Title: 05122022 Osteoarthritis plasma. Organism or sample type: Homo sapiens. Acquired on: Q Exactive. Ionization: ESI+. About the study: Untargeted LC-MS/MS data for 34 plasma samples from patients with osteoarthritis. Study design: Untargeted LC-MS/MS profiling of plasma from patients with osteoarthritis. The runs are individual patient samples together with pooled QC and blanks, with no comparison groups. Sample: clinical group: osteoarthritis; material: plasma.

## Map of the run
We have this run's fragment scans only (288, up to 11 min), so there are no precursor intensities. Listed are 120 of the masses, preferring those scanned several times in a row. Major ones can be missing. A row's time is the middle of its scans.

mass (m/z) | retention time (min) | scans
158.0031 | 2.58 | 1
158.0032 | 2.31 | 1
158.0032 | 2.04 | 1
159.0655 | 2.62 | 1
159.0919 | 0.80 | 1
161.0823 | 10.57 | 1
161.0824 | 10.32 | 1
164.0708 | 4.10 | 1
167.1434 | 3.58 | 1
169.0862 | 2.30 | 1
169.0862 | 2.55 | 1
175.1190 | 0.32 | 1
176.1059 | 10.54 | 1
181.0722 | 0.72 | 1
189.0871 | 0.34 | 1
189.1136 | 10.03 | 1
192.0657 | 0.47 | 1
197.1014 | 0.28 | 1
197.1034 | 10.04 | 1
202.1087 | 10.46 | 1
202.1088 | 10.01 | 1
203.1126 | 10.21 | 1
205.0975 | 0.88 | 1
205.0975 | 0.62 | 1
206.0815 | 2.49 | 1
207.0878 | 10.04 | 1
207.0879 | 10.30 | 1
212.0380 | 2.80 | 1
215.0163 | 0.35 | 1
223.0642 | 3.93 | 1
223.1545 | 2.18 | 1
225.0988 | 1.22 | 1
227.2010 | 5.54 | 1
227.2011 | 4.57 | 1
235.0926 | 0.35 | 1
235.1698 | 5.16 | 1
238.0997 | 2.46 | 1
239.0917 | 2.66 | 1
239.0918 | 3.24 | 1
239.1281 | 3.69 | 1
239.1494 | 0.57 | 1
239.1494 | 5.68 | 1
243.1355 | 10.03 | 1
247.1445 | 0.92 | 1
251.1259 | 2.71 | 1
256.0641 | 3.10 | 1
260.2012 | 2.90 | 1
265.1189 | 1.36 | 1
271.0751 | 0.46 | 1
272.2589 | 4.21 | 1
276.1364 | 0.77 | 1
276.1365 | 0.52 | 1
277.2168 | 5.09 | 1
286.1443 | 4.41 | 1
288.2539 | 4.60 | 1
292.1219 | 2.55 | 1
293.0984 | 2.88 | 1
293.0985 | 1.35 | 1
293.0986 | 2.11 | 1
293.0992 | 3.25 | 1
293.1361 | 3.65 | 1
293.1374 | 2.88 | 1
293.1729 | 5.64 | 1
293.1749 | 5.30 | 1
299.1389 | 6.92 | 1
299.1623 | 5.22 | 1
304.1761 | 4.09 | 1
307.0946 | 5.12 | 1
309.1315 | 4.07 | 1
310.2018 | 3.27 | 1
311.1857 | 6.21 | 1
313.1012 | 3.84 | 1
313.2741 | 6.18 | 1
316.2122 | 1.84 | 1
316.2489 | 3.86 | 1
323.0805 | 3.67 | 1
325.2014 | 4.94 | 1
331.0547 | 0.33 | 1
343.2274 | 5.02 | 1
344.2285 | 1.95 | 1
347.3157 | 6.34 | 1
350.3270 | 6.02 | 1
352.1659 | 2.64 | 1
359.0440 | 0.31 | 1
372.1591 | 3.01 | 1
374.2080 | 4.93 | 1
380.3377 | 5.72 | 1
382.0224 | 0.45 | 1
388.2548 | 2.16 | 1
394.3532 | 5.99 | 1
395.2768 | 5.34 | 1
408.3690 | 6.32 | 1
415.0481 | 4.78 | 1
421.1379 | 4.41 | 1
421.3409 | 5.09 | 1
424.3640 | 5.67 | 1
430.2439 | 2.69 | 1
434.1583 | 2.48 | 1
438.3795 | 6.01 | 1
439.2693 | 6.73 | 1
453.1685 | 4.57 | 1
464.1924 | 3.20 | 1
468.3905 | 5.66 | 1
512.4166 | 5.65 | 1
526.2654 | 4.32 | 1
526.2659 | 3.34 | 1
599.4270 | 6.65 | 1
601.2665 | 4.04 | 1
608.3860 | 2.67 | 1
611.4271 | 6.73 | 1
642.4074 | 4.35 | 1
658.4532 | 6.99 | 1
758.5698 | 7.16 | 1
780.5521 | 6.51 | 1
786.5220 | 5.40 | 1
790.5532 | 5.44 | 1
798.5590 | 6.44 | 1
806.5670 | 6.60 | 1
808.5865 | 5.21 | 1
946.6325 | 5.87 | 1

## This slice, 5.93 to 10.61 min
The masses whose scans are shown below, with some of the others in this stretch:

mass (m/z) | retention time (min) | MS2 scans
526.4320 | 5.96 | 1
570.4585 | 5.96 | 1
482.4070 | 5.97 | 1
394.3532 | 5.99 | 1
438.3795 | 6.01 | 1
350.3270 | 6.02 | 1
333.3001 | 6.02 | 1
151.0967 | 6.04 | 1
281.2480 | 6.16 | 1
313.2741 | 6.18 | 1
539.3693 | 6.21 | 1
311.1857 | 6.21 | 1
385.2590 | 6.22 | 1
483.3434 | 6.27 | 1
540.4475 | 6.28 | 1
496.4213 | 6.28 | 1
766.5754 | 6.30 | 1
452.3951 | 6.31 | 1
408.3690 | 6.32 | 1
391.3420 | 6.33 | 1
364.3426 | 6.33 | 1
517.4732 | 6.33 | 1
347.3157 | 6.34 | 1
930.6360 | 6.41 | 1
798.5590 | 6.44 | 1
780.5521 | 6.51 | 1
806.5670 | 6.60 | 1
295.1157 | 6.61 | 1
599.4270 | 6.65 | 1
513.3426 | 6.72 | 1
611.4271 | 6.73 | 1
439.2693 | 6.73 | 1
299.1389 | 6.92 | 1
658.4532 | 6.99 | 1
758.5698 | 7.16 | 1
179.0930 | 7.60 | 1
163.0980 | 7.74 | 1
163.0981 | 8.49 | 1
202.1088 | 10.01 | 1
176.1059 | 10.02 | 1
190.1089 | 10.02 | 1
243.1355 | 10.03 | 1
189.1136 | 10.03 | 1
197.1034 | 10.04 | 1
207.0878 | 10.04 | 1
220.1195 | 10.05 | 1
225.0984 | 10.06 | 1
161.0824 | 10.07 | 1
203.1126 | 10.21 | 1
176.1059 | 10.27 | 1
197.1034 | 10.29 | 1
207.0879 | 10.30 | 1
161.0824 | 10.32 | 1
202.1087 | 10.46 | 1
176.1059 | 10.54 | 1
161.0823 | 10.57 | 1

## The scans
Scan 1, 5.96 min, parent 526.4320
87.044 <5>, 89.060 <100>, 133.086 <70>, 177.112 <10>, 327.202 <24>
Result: Ion C27H60NO8+, likely [M+NH4]+ of C27H56O8; structure open. Confidence 0.99.
Chance of each structure for C27H56O8 [M+NH4]+: 0.19 CCCCCCCCCCCCCOCCOCCOCCOCCOCCOCCOCCO; 0.10 CCCCCCCCCCCC(C)OCCOCCOCCOCCOCCOCCOCCO (in silico); 0.71 something else
Assigned peaks: 87.044 = C4H7O2+; 327.202 = C14H31O8+

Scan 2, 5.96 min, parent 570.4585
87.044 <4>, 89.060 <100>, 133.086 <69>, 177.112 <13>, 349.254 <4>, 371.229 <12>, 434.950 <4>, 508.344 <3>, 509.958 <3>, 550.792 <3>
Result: Ion C29H64NO9+, likely [M+NH4]+ of C29H60O9; structure open. Confidence 0.95.
Chance of each structure for C29H60O9 [M+NH4]+: 0.26 CCCCCCCCCCCC(C)OCCOCCOCCOCCOCCOCCOCCOCCO; 0.14 CCCCCCCCCCCCCOCCOCCOCCOCCOCCOCCOCCOCCO; 0.04 CCCCCCCCCCC(CC)OCCOCCOCCOCCOCCOCCOCCOCCO (in silico); 0.03 CCCCCCC(CCCCCC)OCCOCCOCCOCCOCCOCCOCCOCCO (in silico); 0.53 something else
Assigned peaks: 87.044 = C4H7O2+; 89.060 = C4H9O2+; 133.086 = C6H13O3+; 177.112 = C8H17O4+; 371.229 = C16H35O9+

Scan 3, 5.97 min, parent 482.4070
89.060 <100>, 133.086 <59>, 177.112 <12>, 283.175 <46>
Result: Ion C25H56NO7+, likely [M+NH4]+ of C25H52O7; structure open. Confidence 0.93.
Chance of each structure for C25H52O7 [M+NH4]+: 0.28 CCCCCCCCCCCCCOCCOCCOCCOCCOCCOCCO; 0.06 CCCCCCCCCCCC(C)OCCOCCOCCOCCOCCOCCO (in silico); 0.66 something else
Assigned peaks: 283.175 = C12H27O7+

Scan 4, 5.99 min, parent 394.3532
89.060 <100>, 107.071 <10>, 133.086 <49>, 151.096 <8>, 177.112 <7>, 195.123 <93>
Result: Ion C21H48NO5+, likely [M+NH4]+ of C21H44O5; structure open. Confidence 0.98.
Chance of each structure for C21H44O5 [M+NH4]+: 0.13 2-[2-[2-(2-tridecoxyethoxy)ethoxy]ethoxy]ethanol, CCCCCCCCCCCCCOCCOCCOCCOCCO; 0.06 2-[2-[2-(2-tridecan-7-yloxyethoxy)ethoxy]ethoxy]ethanol, CCCCCCC(CCCCCC)OCCOCCOCCOCCO; 0.04 CCCCCCCCCCCC(C)OCCOCCOCCOCCO (in silico); 0.77 something else
Assigned peaks: 107.071 = C4H11O3+; 151.096 = C6H15O4+; 195.123 = C8H19O5+

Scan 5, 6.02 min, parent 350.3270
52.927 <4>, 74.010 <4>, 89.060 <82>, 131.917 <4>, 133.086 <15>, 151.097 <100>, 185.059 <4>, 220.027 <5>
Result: Ion C19H44NO4+, likely [M+NH4]+ of C19H40O4; structure open. Confidence 0.93.
Chance of each structure for C19H40O4 [M+NH4]+: 0.50 2-[2-(2-tridecoxyethoxy)ethoxy]ethanol, CCCCCCCCCCCCCOCCOCCOCCO; 0.09 2-[2-(2-tridecan-2-yloxyethoxy)ethoxy]ethanol, CCCCCCCCCCCC(C)OCCOCCOCCO; 0.41 something else
Assigned peaks: 151.097 = C6H15O4+

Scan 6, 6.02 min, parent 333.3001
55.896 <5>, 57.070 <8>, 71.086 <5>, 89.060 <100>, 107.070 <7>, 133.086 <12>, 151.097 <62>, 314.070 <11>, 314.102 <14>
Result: Comes out with scan 5, and the two masses fit one molecule, C19H40O4, as [M+NH4]+ there and [M+H]+ here. [M+H]+ of C19H40O4; a weak lead is 2-[2-(2-tridecoxyethoxy)ethoxy]ethanol, CCCCCCCCCCCCCOCCOCCOCCO or something close to it. Confidence 0.69.
Assigned peaks: 57.070 = C4H9+; 71.086 = C5H11+; 107.070 = C4H11O3+; 151.097 = C6H15O4+

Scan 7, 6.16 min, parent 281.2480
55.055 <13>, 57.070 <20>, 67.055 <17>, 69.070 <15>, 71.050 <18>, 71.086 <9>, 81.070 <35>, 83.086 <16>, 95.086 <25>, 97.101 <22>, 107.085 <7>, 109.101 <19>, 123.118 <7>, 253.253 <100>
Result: Ion formula C18H33O2+; adduct and structure open. Confidence 1.00.
Chance of each structure for C18H34O3 [M+H-H2O]+: 0.49 5-Ketostearic acid, CCCCCCCCCCCCCC(=O)CCCC(=O)O; 0.03 6-[(1S)-1-hydroxytridecyl]oxan-2-one, CCCCCCCCCCCCC(O)C1CCCC(=O)O1; 0.48 something else
Assigned peaks: 55.055 = C4H7+; 57.070 = C4H9+; 67.055 = C5H7+; 69.070 = C5H9+; 71.050 = C4H7O+; 71.086 = C5H11+; 81.070 = C6H9+; 83.086 = C6H11+; 95.086 = C7H11+; 97.101 = C7H13+; 107.085 = C8H11+; 109.101 = C8H13+; 123.118 = C9H15+; 253.253 = C17H33O+ loss of CO

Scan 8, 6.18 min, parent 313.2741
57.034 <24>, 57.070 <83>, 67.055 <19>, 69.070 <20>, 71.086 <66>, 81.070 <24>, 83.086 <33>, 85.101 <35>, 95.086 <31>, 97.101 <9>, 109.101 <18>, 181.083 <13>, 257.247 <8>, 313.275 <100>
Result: Ion formula C19H37O3+; adduct and structure open. Confidence 1.00.
Assigned peaks: 57.034 = C3H5O+; 57.070 = C4H9+; 67.055 = C5H7+; 69.070 = C5H9+; 71.086 = C5H11+; 81.070 = C6H9+; 83.086 = C6H11+; 85.101 = C6H13+; 95.086 = C7H11+; 97.101 = C7H13+; 109.101 = C8H13+; 257.247 = C16H33O2+ loss of C3H4O; 313.275 = C19H37O3+ precursor

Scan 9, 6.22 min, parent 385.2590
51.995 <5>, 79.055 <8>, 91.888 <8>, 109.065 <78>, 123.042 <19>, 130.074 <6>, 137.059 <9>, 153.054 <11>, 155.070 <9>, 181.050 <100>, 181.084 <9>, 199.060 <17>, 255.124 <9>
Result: Ion C21H37O6+, likely [M+H]+ of C21H36O6; structure open. Confidence 0.94.
Chance of each structure for C21H36O6 [M+H]+: 0.22 tributyl cyclohexane-1,2,3-tricarboxylate, CCCCOC(=O)C1CCCC(C(=O)OCCCC)C1C(=O)OCCCC; 0.15 tributyl cyclohexane-1,2,4-tricarboxylate, CCCCOC(=O)C1CCC(C(=O)OCCCC)C(C(=O)OCCCC)C1; 0.09 tris(2-methylpropyl) cyclohexane-1,2,3-tricarboxylate, CC(C)COC(=O)C1CCCC(C(=O)OCC(C)C)C1C(=O)OCC(C)C; 0.06 tributyl cyclohexane-1,3,5-tricarboxylate, CCCCOC(=O)C1CC(C(=O)OCCCC)CC(C(=O)OCCCC)C1; 0.06 tris(2-methylpropyl) cyclohexane-1,2,4-tricarboxylate, CC(C)COC(=O)C1CCC(C(=O)OCC(C)C)C(C(=O)OCC(C)C)C1; 0.42 something else
Assigned peaks: 79.055 = C6H7+; 109.065 = C7H9O+; 153.054 = C8H9O3+; 155.070 = C8H11O3+; 181.050 = C9H9O4+; 199.060 = C9H11O5+

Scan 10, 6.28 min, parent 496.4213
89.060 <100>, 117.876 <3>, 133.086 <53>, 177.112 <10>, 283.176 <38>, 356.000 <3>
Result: Ion C26H58NO7+, likely [M+NH4]+ of C26H54O7; structure open. Confidence 0.91.
Assigned peaks: 283.176 = C12H27O7+

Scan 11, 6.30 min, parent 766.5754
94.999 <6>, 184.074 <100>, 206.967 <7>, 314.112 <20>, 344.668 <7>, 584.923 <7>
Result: Lipid: PC O-36:5 (C44H80NO7P, [M+H]+).
Assigned peaks: 184.074 = C5H15NO4P+

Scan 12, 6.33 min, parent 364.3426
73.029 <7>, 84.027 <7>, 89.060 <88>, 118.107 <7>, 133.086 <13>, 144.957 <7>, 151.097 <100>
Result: [M+NH4]+ of C20H42O4; a weak lead is 2-[2-(2-tetradecoxyethoxy)ethoxy]ethanol, CCCCCCCCCCCCCCOCCOCCOCCO or something close to it. Confidence 0.58. Class: Organooxygen compounds.
Assigned peaks: 73.029 = C3H5O2+; 151.097 = C6H15O4+

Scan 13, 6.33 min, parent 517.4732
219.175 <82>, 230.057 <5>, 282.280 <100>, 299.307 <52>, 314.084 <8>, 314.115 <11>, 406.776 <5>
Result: Formula C33H60N2O2 ([M+H]+), rings plus double bonds: 5. No structure assigned.
Assigned peaks: 219.175 = C15H23O+; 282.280 = C18H36NO+; 299.307 = C18H39N2O+

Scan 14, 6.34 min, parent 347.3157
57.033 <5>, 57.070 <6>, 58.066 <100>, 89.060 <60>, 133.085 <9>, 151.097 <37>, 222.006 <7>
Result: Appears at about the same time as scan 12, and together they fit one molecule, C20H42O4, as [M+NH4]+ there and [M+H]+ here. That would make the ion C20H43O4+.

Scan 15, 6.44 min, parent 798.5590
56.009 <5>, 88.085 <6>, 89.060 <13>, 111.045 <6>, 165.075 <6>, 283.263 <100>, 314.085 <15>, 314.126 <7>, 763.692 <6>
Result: Ion C40H80NO14+, likely [M+NH4]+ of C40H76O14; structure open. Confidence 0.73.
Chance of each structure for C40H76O14 [M+NH4]+: 0.17 CCCCCCCCCCCCCCCC(=O)OCCOCCOCCOCCOCCOCCOCCOCCOCCOC(=O)CCCCC(=O)O; 0.83 something else
Assigned peaks: 89.060 = C4H9O2+; 111.045 = C6H7O2+; 165.075 = C6H13O5+; 283.263 = C18H35O2+

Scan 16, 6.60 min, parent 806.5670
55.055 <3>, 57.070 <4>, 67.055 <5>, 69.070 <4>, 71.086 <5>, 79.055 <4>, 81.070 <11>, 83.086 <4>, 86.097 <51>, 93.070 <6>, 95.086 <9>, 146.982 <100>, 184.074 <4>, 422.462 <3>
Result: Ion C44H82NNaO8P+, likely [M+Na]+ of C44H82NO8P; structure open. Confidence 0.76.
Assigned peaks: 67.055 = C5H7+; 69.070 = C5H9+; 71.086 = C5H11+; 81.070 = C6H9+; 86.097 = C5H12N+; 93.070 = C7H9+; 95.086 = C7H11+; 146.982 = C2H5NaO4P+

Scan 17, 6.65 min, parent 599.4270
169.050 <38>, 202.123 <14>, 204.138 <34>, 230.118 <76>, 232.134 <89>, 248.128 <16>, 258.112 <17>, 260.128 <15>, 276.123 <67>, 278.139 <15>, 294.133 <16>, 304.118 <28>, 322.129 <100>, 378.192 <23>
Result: By mass alone: 169.050 C8H9O4+. No confident formula. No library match.

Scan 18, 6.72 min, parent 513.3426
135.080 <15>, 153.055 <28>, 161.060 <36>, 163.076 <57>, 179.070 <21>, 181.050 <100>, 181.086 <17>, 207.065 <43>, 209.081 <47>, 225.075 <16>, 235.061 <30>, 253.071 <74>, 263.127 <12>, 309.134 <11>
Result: Ion C28H49O8+, likely [M+H]+ of C28H48O8; structure open. Confidence 0.85.
Assigned peaks: 135.080 = C9H11O+; 153.055 = C8H9O3+; 161.060 = C10H9O2+; 163.076 = C10H11O2+; 179.070 = C10H11O3+; 181.050 = C9H9O4+; 181.086 = C10H13O3+; 207.065 = C11H11O4+; 209.081 = C11H13O4+; 225.075 = C11H13O5+; 235.061 = C12H11O5+; 253.071 = C12H13O6+; 263.127 = C15H19O4+

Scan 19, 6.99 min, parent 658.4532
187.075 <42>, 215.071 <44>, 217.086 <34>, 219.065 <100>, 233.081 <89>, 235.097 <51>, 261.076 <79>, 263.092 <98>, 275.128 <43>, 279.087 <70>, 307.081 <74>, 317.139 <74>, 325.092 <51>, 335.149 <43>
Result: No confident formula. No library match.

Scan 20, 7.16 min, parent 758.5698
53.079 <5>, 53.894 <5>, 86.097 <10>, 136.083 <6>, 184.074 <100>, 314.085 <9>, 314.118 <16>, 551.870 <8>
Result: Level 3: PC 34:2 | C42H80NO8P | [M+H]+.
Assigned peaks: 86.097 = C5H12N+; 184.074 = C5H15NO4P+

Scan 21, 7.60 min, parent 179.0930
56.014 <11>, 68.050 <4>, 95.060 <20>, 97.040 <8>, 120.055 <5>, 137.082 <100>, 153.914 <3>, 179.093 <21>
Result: Ion formula C8H11N4O+; adduct and structure open. Confidence 1.00.
Assigned peaks: 56.014 = C2H2NO+; 68.050 = C4H6N+; 95.060 = C5H7N2+ loss of C3H4N2O; 97.040 = C4H5N2O+ loss of C4H6N2; 120.055 = C6H6N3+ loss of C2H5NO; 137.082 = C6H9N4+ loss of C2H2O; 179.093 = C8H11N4O+ precursor

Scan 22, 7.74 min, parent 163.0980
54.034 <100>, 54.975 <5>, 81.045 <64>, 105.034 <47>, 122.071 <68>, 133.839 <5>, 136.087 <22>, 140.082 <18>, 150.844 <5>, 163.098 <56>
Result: Ion formula C8H11N4+; adduct and structure open. Confidence 1.00.
Assigned peaks: 54.034 = C3H4N+; 81.045 = C4H5N2+ loss of C4H6N2; 122.071 = C6H8N3+ loss of C2H3N; 136.087 = C7H10N3+ loss of HCN; 163.098 = C8H11N4+ precursor

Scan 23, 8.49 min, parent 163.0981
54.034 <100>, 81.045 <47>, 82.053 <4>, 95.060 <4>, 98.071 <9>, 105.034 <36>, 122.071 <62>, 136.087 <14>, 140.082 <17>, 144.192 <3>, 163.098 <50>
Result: Ion formula C8H11N4+; adduct and structure open. Confidence 1.00.
Assigned peaks: 54.034 = C3H4N+; 81.045 = C4H5N2+ loss of C4H6N2; 95.060 = C5H7N2+ loss of C3H4N2; 98.071 = C4H8N3+ loss of C4H3N; 122.071 = C6H8N3+ loss of C2H3N; 136.087 = C7H10N3+ loss of HCN; 163.098 = C8H11N4+ precursor

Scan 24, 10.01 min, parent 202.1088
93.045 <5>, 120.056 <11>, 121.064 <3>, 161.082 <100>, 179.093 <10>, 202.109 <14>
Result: Ion formula C10H12N5+; adduct and structure open. Confidence 1.00.
Assigned peaks: 93.045 = C5H5N2+; 120.056 = C6H6N3+ loss of C4H6N2; 161.082 = C8H9N4+ loss of C2H3N; 202.109 = C10H12N5+ precursor

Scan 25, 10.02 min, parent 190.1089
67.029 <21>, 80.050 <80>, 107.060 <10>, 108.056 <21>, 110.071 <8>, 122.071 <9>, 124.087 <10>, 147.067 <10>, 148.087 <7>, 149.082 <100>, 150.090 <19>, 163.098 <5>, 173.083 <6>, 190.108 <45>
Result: Ion formula C9H12N5+; adduct and structure open. Confidence 0.98.
Assigned peaks: 67.029 = C3H3N2+; 80.050 = C5H6N+; 107.060 = C6H7N2+ loss of C3H5N3; 108.056 = C5H6N3+ loss of C4H6N2; 110.071 = C5H8N3+ loss of C4H4N2; 122.071 = C6H8N3+ loss of C3H4N2; 124.087 = C6H10N3+ loss of C3H2N2; 147.067 = C7H7N4+ loss of C2H5N; 148.087 = C8H10N3+ loss of CH2N2; 149.082 = C7H9N4+ loss of C2H3N; 150.090 = C7H10N4+•; 163.098 = C8H11N4+ loss of HCN; 173.083 = C9H9N4+ loss of NH3; 190.108 = C9H12N5+ precursor

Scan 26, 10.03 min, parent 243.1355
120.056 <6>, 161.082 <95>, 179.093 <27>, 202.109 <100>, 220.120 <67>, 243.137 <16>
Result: Ion formula C12H15N6+; adduct and structure open. This ion alone may not settle the call. Confidence 0.98.
Assigned peaks: 120.056 = C6H6N3+; 161.082 = C8H9N4+ loss of C4H6N2; 202.109 = C10H12N5+ loss of C2H3N; 243.137 = C12H15N6+ precursor

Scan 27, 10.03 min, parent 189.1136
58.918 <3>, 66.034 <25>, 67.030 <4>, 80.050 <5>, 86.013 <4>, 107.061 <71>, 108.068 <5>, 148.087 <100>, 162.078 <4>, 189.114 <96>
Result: Ion formula C10H13N4+; adduct and structure open. Confidence 1.00.
Assigned peaks: 66.034 = C4H4N+; 80.050 = C5H6N+; 107.061 = C6H7N2+ loss of C4H6N2; 148.087 = C8H10N3+ loss of C2H3N; 189.114 = C10H13N4+ precursor

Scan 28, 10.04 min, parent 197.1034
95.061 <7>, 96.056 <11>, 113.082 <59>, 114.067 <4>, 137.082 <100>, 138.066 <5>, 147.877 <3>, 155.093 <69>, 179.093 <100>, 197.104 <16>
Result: Ion C8H13N4O2+, likely [M+H]+ of C8H12N4O2; structure open. Confidence 0.99.
Assigned peaks: 95.061 = C5H7N2+; 96.056 = C4H6N3+; 113.082 = C4H9N4+ loss of C4H4O2; 137.082 = C6H9N4+ loss of C2H4O2; 138.066 = C6H8N3O+ loss of C2H5NO; 155.093 = C6H11N4O+ loss of C2H2O; 179.093 = C8H11N4O+ loss of H2O; 197.104 = C8H13N4O2+ precursor

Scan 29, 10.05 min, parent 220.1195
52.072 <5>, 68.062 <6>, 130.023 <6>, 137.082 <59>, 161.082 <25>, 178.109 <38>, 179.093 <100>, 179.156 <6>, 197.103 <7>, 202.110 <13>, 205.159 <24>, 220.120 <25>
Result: Best ion formula, uncertain: C10H14N5O+. Confidence 0.64.
Assigned peaks: 137.082 = C6H9N4+ loss of C4H5NO; 161.082 = C8H9N4+ loss of C2H5NO; 178.109 = C8H12N5+ loss of C2H2O; 179.093 = C8H11N4O+ loss of C2H3N; 202.110 = C10H12N5+ loss of H2O; 220.120 = C10H14N5O+ precursor

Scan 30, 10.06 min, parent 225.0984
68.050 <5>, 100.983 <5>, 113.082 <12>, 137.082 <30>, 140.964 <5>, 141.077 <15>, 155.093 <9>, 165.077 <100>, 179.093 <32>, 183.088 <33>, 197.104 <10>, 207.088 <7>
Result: Ion C9H13N4O3+, likely [M+H]+ of C9H12N4O3; structure open. Confidence 0.83.
Assigned peaks: 68.050 = C4H6N+; 113.082 = C4H9N4+; 137.082 = C6H9N4+ loss of C3H4O3; 141.077 = C5H9N4O+ loss of C4H4O2; 155.093 = C6H11N4O+ loss of C3H2O2; 165.077 = C7H9N4O+ loss of C2H4O2; 179.093 = C8H11N4O+ loss of CH2O2; 183.088 = C7H11N4O2+ loss of C2H2O; 197.104 = C8H13N4O2+ loss of CO; 207.088 = C9H11N4O2+ loss of H2O

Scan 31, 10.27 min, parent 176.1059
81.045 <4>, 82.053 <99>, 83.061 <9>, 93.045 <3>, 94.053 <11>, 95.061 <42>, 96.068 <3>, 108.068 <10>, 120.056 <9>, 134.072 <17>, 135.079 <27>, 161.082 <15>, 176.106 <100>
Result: By mass alone: 161.082 C8H9N4+, 134.072 C7H8N3+, 120.056 C6H6N3+. No confident formula. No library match.

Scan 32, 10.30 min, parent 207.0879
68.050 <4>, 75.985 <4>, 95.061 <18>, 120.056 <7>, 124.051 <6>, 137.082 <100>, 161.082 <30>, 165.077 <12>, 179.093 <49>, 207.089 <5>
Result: Ion formula C9H11N4O2+; adduct and structure open. Confidence 0.99.
Assigned peaks: 95.061 = C5H7N2+; 120.056 = C6H6N3+ loss of C3H5NO2; 124.051 = C5H6N3O+ loss of C4H5NO; 137.082 = C6H9N4+ loss of C3H2O2; 161.082 = C8H9N4+ loss of CH2O2; 165.077 = C7H9N4O+ loss of C2H2O; 179.093 = C8H11N4O+ loss of CO; 207.089 = C9H11N4O2+ precursor

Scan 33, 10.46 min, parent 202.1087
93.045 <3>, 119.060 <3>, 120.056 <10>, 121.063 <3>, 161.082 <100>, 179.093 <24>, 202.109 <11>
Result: Ion formula C10H12N5+; adduct and structure open. Confidence 1.00.
Assigned peaks: 120.056 = C6H6N3+ loss of C4H6N2; 161.082 = C8H9N4+ loss of C2H3N; 202.109 = C10H12N5+ precursor

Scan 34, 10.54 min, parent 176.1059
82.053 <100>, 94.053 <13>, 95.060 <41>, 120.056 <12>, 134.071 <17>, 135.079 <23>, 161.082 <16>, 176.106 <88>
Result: By mass alone: 161.082 C8H9N4+, 134.071 C7H8N3+, 120.056 C6H6N3+. No confident formula. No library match.

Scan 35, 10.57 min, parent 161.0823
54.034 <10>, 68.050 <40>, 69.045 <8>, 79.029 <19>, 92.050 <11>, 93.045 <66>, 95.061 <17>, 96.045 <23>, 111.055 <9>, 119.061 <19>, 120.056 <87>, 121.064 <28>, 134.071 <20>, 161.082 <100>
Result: Ion formula C8H9N4+; adduct and structure open. Confidence 1.00.
Assigned peaks: 54.034 = C3H4N+; 68.050 = C4H6N+ loss of C4H3N3; 69.045 = C3H5N2+ loss of C5H4N2; 79.029 = C4H3N2+ loss of C4H6N2; 92.050 = C6H6N+ loss of C2H3N3; 93.045 = C5H5N2+ loss of C3H4N2; 95.061 = C5H7N2+ loss of C3H2N2; 119.061 = C7H7N2+ loss of CH2N2; 120.056 = C6H6N3+ loss of C2H3N; 121.064 = C6H7N3+•; 134.071 = C7H8N3+ loss of HCN; 161.082 = C8H9N4+ precursor

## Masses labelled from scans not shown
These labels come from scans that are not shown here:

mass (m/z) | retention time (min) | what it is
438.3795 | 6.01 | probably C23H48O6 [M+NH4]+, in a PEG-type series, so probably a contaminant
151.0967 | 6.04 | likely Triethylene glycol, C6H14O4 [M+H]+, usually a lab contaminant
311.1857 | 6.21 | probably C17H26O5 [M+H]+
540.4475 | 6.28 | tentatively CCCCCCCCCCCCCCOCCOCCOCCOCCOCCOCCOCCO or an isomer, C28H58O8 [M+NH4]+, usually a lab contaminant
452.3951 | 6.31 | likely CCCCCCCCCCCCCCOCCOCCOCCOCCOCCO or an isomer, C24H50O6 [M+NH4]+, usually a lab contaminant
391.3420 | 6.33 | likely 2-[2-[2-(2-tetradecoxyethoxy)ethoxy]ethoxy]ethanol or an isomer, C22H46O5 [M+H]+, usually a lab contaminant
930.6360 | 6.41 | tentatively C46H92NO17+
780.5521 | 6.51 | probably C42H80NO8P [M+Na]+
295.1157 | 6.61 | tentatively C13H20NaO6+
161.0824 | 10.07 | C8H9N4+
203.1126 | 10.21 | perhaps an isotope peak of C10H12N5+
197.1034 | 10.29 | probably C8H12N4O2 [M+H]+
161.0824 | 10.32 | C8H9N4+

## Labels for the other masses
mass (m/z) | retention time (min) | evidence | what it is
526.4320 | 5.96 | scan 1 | probably C27H56O8 [M+NH4]+, in a PEG-type series, so probably a contaminant
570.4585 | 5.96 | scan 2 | probably C29H60O9 [M+NH4]+, in a PEG-type series, so probably a contaminant
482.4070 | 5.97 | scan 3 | probably C25H52O7 [M+NH4]+, in a PEG-type series, so probably a contaminant
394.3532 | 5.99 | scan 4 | probably C21H44O5 [M+NH4]+, in a PEG-type series, so probably a contaminant
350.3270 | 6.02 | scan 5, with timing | probably [M+NH4]+ of the molecule that gives 333.3001 (tentatively 2-[2-(2-tridecoxyethoxy)ethoxy]ethanol or an isomer), usually a lab contaminant
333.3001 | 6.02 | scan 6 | tentatively 2-[2-(2-tridecoxyethoxy)ethoxy]ethanol or an isomer, C19H40O4 [M+H]+, usually a lab contaminant
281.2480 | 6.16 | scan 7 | C18H33O2+
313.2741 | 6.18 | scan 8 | C19H37O3+
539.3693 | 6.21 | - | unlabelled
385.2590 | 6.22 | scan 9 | probably C21H36O6 [M+H]+
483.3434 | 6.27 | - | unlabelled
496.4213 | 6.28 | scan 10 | probably C26H54O7 [M+NH4]+, in a PEG-type series, so probably a contaminant
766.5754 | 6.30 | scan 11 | PC O-36:5, C44H80NO7P [M+H]+
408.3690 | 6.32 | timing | probably [M+NH4]+ of the molecule that gives 391.3420 (C22H46O5), usually a lab contaminant
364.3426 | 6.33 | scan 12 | tentatively 2-[2-(2-tetradecoxyethoxy)ethoxy]ethanol or an isomer, C20H42O4 [M+NH4]+, usually a lab contaminant
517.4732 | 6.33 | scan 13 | probably C33H60N2O2 [M+H]+
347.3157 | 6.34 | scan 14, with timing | probably [M+H]+ of the molecule that gives 364.3426 (tentatively 2-[2-(2-tetradecoxyethoxy)ethoxy]ethanol or an isomer), usually a lab contaminant
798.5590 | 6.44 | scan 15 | probably C40H76O14 [M+NH4]+
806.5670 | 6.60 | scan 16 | probably C44H82NO8P [M+Na]+
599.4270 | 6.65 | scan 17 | unlabelled
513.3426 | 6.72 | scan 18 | probably C28H48O8 [M+H]+
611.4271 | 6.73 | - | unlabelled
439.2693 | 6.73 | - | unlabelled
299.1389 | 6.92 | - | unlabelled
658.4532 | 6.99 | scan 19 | unlabelled
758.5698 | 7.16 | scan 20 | PC 34:2, C42H80NO8P [M+H]+
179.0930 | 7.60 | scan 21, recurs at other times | C8H11N4O+ (perhaps background, or a peak's tail)
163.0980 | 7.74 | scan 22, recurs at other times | C8H11N4+ (perhaps background, or a peak's tail)
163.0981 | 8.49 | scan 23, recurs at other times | C8H11N4+ (perhaps background, or a peak's tail)
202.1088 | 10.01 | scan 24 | C10H12N5+
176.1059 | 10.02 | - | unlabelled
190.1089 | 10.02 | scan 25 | C9H12N5+
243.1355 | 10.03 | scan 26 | probably C12H15N6+
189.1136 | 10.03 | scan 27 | C10H13N4+
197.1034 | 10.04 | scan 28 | probably C8H12N4O2 [M+H]+
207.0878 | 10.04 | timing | probably [M+H-H2O]+ of the molecule that gives 225.0984 (C9H12N4O3)
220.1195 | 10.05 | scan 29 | tentatively C10H14N5O+
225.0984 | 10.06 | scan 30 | probably C9H12N4O3 [M+H]+
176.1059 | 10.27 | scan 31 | unlabelled
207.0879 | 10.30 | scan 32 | C9H11N4O2+
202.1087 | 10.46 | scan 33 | C10H12N5+
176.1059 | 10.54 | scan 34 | unlabelled
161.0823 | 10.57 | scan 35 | C8H9N4+

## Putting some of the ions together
- At 6.02 min, 2 masses probably come from one molecule, tentatively 2-[2-(2-tridecoxyethoxy)ethoxy]ethanol or an isomer (C19H40O4), usually a lab contaminant: 333.3001 [M+H]+ and 350.3270 [M+NH4]+.
- At 6.33 min, 2 masses probably come from one molecule, likely 2-[2-[2-(2-tetradecoxyethoxy)ethoxy]ethoxy]ethanol or an isomer (C22H46O5), usually a lab contaminant: 391.3420 [M+H]+ and 408.3690 [M+NH4]+.
- At 6.33 min, 2 masses probably come from one molecule, tentatively 2-[2-(2-tetradecoxyethoxy)ethoxy]ethanol or an isomer (C20H42O4), usually a lab contaminant: 364.3426 [M+NH4]+ and 347.3157 [M+H]+.
- At 10.06 min, 2 masses probably come from one molecule, C9H12N4O3: 225.0984 [M+H]+ and 207.0878 [M+H-H2O]+.